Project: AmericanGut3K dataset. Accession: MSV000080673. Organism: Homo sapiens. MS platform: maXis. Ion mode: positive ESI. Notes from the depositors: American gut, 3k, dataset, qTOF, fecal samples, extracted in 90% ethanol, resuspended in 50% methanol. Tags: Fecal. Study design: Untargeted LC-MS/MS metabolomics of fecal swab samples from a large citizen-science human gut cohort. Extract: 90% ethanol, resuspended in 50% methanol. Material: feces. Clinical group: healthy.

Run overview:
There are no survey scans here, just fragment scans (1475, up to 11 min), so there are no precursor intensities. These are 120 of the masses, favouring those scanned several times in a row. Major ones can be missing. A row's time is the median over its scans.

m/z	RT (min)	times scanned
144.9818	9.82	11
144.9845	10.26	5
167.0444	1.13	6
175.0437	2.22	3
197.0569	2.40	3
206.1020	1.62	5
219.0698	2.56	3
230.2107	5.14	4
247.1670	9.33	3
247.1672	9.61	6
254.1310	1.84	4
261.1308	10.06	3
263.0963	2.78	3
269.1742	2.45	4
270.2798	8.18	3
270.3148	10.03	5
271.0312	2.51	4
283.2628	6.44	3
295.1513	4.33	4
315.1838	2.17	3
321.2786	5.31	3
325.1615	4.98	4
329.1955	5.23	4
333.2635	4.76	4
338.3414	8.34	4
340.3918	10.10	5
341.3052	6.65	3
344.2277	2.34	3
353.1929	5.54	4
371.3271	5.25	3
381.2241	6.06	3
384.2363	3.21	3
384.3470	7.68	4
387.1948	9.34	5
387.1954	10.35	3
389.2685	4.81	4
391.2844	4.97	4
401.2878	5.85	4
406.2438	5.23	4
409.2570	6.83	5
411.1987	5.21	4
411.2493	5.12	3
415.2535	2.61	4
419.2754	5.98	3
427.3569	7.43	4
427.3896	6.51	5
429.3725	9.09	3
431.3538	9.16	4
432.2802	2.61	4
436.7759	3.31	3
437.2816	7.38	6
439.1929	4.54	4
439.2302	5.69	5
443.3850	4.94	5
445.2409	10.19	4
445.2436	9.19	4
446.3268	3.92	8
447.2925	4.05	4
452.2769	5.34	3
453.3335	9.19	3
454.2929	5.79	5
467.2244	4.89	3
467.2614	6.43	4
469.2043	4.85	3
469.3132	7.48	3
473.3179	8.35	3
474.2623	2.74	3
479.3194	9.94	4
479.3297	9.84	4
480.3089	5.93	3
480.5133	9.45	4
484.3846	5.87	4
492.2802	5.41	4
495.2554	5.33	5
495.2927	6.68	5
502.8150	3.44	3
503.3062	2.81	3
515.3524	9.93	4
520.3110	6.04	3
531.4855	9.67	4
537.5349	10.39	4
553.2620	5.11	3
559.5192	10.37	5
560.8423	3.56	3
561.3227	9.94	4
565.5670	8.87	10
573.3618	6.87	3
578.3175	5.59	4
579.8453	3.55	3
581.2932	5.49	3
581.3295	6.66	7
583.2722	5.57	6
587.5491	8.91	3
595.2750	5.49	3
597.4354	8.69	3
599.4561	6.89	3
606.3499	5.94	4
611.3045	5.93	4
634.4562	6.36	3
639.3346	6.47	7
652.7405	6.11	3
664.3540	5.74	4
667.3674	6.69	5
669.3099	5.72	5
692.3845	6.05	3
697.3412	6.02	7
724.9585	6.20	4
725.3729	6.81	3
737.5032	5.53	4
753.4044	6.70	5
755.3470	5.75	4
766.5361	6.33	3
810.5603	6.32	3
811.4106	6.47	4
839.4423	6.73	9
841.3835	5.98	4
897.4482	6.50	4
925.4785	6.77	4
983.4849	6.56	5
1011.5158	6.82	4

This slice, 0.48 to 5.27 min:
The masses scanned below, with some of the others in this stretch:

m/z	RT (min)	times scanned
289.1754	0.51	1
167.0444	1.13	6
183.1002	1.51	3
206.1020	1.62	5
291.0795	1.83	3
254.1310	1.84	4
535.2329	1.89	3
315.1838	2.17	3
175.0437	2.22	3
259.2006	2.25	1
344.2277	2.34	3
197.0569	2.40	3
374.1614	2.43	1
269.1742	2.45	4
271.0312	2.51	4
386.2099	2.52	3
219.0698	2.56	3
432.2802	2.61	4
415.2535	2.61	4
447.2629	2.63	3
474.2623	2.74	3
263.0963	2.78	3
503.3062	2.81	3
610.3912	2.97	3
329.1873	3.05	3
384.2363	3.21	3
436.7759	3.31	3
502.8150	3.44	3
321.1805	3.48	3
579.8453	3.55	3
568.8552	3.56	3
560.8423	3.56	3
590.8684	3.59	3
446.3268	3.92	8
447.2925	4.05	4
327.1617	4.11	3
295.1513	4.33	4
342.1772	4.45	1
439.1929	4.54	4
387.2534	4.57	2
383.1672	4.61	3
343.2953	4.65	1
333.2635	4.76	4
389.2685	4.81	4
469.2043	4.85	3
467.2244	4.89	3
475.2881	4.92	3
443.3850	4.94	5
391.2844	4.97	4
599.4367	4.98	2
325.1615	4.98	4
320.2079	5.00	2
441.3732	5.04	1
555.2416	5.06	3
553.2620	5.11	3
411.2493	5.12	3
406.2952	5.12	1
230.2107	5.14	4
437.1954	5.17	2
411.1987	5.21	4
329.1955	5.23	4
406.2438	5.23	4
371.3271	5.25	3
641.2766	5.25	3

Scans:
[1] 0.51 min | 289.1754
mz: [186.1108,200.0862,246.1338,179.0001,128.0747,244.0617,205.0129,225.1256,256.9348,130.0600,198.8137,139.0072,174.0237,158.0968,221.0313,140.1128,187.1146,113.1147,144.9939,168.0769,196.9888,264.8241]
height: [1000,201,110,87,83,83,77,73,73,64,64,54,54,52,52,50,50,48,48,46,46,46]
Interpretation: Ion formula probably C13H25N2O5+.

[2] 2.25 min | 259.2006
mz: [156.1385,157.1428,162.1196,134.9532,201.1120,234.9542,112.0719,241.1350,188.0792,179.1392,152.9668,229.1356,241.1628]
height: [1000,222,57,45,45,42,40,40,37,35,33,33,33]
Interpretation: Fragments with one fitting formula: 156.1385 C9H18NO+. Ranked ion formulas (unconfirmed): C13H27N2O3+ 0.20. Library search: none.

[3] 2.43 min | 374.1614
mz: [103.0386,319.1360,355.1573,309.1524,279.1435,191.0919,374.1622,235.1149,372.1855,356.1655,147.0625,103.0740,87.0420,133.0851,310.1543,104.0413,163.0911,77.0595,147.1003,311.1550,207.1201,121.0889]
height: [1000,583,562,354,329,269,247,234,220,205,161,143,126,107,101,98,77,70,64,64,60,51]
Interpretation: Fragments with one fitting formula: 103.0386 C4H7O3+, 77.0595 C3H9O2+. No confident formula. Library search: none.

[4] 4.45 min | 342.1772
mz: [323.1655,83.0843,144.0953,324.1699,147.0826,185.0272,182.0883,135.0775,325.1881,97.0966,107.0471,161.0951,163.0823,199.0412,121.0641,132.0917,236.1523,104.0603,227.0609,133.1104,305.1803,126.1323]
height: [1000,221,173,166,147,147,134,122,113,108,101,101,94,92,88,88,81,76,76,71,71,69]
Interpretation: No confident formula. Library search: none.

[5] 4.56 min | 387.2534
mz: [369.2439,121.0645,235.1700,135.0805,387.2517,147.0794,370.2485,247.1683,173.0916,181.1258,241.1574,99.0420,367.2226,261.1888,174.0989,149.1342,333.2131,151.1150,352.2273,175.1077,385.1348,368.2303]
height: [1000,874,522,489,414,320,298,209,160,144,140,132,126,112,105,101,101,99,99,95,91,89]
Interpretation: The ion is C24H35O4+.
Assigned peaks:
m/z 121.0645 C8H9O+
m/z 135.0805 C9H11O+
m/z 147.0794 C10H11O+
m/z 235.1700 C15H23O2+
m/z 241.1574 C17H21O+
m/z 247.1683 C16H23O2+
m/z 369.2439 C24H33O3+ loss of H2O
m/z 387.2517 C24H35O4+ precursor
Candidates for C24H34O4 [M+H]+, with the chance of each:
CC(=O)C1(C(C)C(O)O)CCC2C3CCC4=CC(=O)C=CC4(C)C3CCC21C 0.04
12alpha-Hydroxy-3-oxochola-1,4-dien-24-oic Acid, CC(CCC(=O)O)C1CCC2C3CCC4=CC(=O)C=CC4(C)C3CC(O)C12C 0.04
CCC(=O)C1(O)CCC2C1(C)CC(O)C1(C)C3(C)C=CC(=O)C=C3CCC21C 0.03
other 0.89

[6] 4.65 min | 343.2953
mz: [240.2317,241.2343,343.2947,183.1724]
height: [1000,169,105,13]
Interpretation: The ion is C19H39N2O3+. Likely class: Carboxylic acids and derivatives.
Assigned peaks:
m/z 240.2317 C15H30NO+
m/z 343.2947 C19H39N2O3+ precursor

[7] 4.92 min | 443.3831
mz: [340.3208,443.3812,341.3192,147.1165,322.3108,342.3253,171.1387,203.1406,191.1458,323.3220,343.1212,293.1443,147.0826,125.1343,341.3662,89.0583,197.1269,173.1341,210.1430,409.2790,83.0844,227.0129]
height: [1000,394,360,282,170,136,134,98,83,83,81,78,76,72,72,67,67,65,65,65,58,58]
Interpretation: Fragments with one fitting formula: 147.1165 C11H15+, 83.0844 C6H11+. Ranked ion formulas (unconfirmed): C25H51N2O4+ 0.25. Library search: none.

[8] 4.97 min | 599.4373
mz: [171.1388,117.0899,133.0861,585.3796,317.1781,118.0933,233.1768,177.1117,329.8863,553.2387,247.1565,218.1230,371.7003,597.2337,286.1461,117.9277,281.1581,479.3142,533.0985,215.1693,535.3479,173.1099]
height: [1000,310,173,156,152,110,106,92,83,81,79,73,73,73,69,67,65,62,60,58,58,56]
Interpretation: Ion formula probably C30H63O11+.

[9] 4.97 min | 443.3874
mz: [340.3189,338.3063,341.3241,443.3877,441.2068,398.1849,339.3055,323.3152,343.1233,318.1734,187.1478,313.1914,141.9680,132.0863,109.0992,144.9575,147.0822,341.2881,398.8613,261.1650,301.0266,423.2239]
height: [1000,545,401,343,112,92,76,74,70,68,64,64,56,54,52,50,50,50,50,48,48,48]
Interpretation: Ion formula probably C30H51O2+. Much of the strong signal is not assigned to this ion.

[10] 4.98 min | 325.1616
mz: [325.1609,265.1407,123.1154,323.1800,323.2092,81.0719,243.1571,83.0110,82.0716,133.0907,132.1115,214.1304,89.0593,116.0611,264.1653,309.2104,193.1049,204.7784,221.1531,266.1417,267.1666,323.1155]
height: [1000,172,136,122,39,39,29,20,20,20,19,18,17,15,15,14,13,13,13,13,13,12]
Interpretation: Ion formula probably C15H26NaO6+. A better scan would help confirm this.

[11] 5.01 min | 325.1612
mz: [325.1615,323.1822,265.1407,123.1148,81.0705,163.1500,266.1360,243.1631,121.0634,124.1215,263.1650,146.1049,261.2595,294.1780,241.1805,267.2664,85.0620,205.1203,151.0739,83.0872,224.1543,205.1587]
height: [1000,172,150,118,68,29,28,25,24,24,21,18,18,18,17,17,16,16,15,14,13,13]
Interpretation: Ion formula probably C15H26NaO6+. A better scan would help confirm this.

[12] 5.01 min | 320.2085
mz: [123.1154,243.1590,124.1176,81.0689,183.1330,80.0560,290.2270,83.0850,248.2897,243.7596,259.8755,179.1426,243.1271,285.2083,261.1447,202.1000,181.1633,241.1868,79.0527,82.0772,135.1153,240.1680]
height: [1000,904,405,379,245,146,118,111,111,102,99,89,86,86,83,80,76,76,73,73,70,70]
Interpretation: Ion formula probably C15H30NO6+. A better scan would help confirm this.

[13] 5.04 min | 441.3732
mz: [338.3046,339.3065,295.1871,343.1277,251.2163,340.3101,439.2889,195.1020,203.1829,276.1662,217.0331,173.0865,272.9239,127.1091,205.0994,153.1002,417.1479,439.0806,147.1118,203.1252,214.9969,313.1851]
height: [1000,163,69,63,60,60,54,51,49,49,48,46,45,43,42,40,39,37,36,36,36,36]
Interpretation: Ion formula probably C30H49O2+. Much of the strong signal is not assigned to this ion.

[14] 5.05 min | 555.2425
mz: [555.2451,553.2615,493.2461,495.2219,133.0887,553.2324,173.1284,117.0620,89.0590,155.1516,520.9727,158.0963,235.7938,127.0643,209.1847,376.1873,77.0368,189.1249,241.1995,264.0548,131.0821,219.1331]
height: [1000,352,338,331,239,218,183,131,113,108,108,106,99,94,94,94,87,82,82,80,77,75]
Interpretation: Precursor loses C2H4O2 to 495.2219. Fragments with one fitting formula: 158.0963 C11H12N+, 89.0590 C4H9O2+. Possible markers: 89.0590 (polyethylene glycol unit). No confident formula. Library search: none.

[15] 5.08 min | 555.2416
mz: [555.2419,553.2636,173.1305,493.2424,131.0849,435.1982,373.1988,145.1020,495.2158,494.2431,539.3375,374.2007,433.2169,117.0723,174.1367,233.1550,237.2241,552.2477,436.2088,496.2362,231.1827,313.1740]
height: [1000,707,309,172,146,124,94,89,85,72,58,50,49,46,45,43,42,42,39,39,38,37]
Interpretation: Ion formula probably C25H40NaO12+. Another ion of the same compound would help confirm this.
Assigned peaks:
m/z 131.0849 C10H11+
m/z 433.2169 C22H34NaO7+
m/z 493.2424 C24H38NaO9+ loss of CH2O3
m/z 495.2158 C23H36NaO10+ loss of C2H4O2
m/z 555.2419 C25H40NaO12+ precursor

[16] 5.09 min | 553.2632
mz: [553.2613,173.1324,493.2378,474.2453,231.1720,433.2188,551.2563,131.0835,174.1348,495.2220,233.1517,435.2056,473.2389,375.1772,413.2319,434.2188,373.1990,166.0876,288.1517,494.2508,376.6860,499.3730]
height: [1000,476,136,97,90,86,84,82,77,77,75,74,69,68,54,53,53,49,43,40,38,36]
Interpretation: Likely formula C26H42O11 ([M+Na]+, ion C26H42NaO11+).
Assigned peaks:
m/z 173.1324 C13H17+
m/z 231.1720 C14H24NaO+
m/z 373.1990 C20H30NaO5+
m/z 375.1772 C19H28NaO6+
m/z 413.2319 C25H33O5+
m/z 473.2389 C23H37O10+ loss of C3H5NaO
m/z 493.2378 C24H38NaO9+ loss of C2H4O2

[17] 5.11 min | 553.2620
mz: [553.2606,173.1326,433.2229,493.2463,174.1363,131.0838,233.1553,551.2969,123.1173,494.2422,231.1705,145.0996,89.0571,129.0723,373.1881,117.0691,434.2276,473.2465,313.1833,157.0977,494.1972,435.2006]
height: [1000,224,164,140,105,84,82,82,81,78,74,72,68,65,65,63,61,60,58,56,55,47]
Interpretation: Ion formula probably C26H42NaO11+. A better scan would help confirm this.

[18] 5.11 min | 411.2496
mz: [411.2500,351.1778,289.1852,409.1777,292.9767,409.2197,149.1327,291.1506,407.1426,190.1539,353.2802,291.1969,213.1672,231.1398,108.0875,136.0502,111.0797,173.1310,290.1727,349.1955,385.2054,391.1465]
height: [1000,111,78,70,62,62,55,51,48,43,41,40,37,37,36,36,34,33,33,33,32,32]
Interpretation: Ion formula probably C24H36NaO4+. A better scan would help confirm this.

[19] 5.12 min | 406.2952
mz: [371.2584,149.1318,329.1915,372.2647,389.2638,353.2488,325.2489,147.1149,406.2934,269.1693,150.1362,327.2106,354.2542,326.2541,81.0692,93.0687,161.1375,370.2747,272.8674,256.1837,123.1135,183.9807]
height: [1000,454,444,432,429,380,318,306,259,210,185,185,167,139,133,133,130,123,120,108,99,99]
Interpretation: The ion is C24H40NO4+.
Assigned peaks:
m/z 81.0692 C6H9+
m/z 93.0687 C7H9+
m/z 149.1318 C11H17+
m/z 353.2488 C24H33O2+ loss of 2 H2O + NH3
m/z 370.2747 C24H36NO2+ loss of 2 H2O
m/z 371.2584 C24H35O3+ loss of H2O + NH3
m/z 406.2934 C24H40NO4+ precursor
Candidates for C24H36O4 [M+NH4]+, with the chance of each:
3,12-Diketocholanic acid, CC(CCC(=O)O)C1CCC2C3CCC4CC(=O)CCC4(C)C3CC(=O)C12C 0.24
3,7-Diketocholanic acid, CC(CCC(=O)O)C1CCC2C3C(=O)CC4CC(=O)CCC4(C)C3CCC12C 0.07
7alpha-hydroxy-3-oxochol-4-en-24-oate, CC(CCC(=O)O)C1CCC2C3C(O)CC4=CC(=O)CCC4(C)C3CCC12C 0.06
3,6-Diketocholanic acid, CC(CCC(=O)O)C1CCC2C3CC(=O)C4CC(=O)CCC4(C)C3CCC12C 0.04
other 0.59

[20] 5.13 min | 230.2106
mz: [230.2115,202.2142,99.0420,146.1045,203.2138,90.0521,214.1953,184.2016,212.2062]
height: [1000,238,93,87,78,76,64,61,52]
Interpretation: Ion formula probably C13H28NO2+.

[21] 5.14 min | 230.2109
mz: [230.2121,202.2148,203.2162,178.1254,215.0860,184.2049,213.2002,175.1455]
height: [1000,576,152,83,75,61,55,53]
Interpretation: The ion is C13H28NO2+. A better scan would help confirm this.

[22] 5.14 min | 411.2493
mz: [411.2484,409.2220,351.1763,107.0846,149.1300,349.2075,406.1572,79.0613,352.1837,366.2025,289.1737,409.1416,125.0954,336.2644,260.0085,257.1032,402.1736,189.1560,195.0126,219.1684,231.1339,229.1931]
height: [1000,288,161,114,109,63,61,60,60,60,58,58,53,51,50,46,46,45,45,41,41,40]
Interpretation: Ion formula probably C24H36NaO4+. A better scan would help confirm this.

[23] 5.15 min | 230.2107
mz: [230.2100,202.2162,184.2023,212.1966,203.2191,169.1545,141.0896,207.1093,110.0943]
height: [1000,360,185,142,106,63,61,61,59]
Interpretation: The ion is C13H28NO2+. A better scan would help confirm this.

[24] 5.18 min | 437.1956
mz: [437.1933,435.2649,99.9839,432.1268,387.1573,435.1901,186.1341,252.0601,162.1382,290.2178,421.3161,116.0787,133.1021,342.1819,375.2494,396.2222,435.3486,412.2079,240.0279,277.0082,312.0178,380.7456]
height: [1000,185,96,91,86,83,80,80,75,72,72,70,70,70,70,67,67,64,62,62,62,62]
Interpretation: Ion formula probably C24H30NaO6+. A better scan would help confirm this.

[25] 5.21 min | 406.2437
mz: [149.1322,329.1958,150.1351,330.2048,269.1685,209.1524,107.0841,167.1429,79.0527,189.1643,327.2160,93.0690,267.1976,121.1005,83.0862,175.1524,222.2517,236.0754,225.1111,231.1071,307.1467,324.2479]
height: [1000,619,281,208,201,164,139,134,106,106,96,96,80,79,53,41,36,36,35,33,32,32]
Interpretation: Likely formula C19H32O8 ([M+NH4]+, ion C19H36NO8+). Likely class: Carboxylic acids and derivatives.
Assigned peaks:
m/z 83.0862 C6H11+
m/z 93.0690 C7H9+
m/z 121.1005 C9H13+
m/z 149.1322 C11H17+
m/z 167.1429 C11H19O+
m/z 189.1643 C14H21+
m/z 209.1524 C13H21O2+
m/z 327.2160 C18H31O5+ loss of CH5NO3
m/z 329.1958 C17H29O6+ loss of C2H7NO2

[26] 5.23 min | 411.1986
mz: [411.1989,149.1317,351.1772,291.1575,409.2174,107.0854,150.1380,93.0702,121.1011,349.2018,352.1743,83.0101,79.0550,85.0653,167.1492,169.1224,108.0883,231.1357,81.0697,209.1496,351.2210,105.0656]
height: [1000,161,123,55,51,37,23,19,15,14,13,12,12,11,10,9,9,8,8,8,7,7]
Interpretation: Comes out with scan 25, and together they fit one molecule, C19H32O8, as [M+NH4]+ there and [M+Na]+ here. So this ion is probably C19H32NaO8+.
Assigned peaks:
m/z 79.0550 C6H7+
m/z 81.0697 C6H9+
m/z 83.0101 C2H4NaO2+
m/z 85.0653 C5H9O+
m/z 93.0702 C7H9+
m/z 107.0854 C8H11+
m/z 121.1011 C9H13+
m/z 149.1317 C11H17+
m/z 169.1224 C10H17O2+
m/z 209.1496 C11H22NaO2+
m/z 231.1357 C13H20NaO2+
m/z 351.1772 C17H28NaO6+ loss of C2H4O2
m/z 411.1989 C19H32NaO8+ precursor

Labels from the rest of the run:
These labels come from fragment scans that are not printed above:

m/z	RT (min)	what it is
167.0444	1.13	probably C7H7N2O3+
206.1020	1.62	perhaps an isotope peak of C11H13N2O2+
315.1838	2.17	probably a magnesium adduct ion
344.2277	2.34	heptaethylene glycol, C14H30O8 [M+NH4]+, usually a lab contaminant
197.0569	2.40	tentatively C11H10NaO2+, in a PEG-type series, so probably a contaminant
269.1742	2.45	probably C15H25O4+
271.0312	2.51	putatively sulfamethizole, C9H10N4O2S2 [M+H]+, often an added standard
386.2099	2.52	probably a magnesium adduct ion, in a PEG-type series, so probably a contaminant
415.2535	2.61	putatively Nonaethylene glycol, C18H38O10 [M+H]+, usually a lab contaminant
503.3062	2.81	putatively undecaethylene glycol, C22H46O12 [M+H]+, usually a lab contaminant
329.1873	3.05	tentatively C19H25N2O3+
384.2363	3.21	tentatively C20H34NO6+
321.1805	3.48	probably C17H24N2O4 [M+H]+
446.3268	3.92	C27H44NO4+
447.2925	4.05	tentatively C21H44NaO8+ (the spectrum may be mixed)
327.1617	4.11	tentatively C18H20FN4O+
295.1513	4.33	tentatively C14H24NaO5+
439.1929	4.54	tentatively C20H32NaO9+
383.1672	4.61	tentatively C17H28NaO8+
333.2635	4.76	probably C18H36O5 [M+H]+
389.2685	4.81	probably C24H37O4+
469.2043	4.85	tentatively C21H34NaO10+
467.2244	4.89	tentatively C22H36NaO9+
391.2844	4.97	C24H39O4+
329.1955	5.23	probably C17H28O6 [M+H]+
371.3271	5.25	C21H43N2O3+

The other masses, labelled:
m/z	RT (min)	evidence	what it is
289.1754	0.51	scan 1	tentatively C13H25N2O5+
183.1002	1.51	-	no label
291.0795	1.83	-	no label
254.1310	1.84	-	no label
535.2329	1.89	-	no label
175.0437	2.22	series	likely an ethoxylated polymer, one of a series 44.026 Da apart in neutral mass
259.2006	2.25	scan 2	no label
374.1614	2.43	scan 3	no label
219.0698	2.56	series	likely an ethoxylated polymer, one of a series 44.026 Da apart in neutral mass
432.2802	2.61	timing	probably [M+NH4]+ of the molecule that gives 415.2535 (putatively Nonaethylene glycol), usually a lab contaminant
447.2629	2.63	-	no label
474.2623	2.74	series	likely an ethoxylated polymer, one of a series 44.026 Da apart in neutral mass
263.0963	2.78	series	likely an ethoxylated polymer, one of a series 44.026 Da apart in neutral mass
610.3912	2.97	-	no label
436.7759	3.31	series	likely an ethoxylated polymer, one of a series 44.026 Da apart in neutral mass
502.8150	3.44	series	likely an ethoxylated polymer, one of a series 44.026 Da apart in neutral mass
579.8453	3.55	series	likely an ethoxylated polymer, one of a series 44.026 Da apart in neutral mass
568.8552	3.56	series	likely an ethoxylated polymer, one of a series 44.026 Da apart in neutral mass
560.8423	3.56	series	likely an ethoxylated polymer, one of a series 44.026 Da apart in neutral mass
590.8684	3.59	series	likely an ethoxylated polymer, one of a series 44.026 Da apart in neutral mass
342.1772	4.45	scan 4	no label
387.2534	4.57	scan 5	C24H35O4+
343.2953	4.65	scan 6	C19H39N2O3+
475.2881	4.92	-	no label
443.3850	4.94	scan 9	tentatively C30H51O2+ (the spectrum may be mixed)
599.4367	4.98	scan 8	tentatively C30H63O11+
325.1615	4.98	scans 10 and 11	tentatively C15H26NaO6+
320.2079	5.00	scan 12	tentatively C15H30NO6+
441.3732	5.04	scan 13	tentatively C30H49O2+ (the spectrum may be mixed)
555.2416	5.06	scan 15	tentatively C25H40NaO12+
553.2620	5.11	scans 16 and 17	probably C26H42O11 [M+Na]+
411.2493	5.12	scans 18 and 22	tentatively C24H36NaO4+
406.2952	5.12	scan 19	C24H40NO4+
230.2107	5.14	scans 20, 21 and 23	tentatively C13H28NO2+
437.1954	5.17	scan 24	tentatively C24H30NaO6+
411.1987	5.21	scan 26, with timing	probably [M+Na]+ of the molecule that gives 406.2438 (C19H32O8)
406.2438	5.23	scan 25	probably C19H32O8 [M+NH4]+
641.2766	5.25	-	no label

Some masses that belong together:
- At 2.61 min, 2 masses probably come from one molecule, putatively Nonaethylene glycol (C18H38O10), usually a lab contaminant: 415.2535 [M+H]+ and 432.2802 [M+NH4]+.
- At 5.23 min, 2 masses probably come from one molecule, C19H32O8: 406.2438 [M+NH4]+ and 411.1987 [M+Na]+.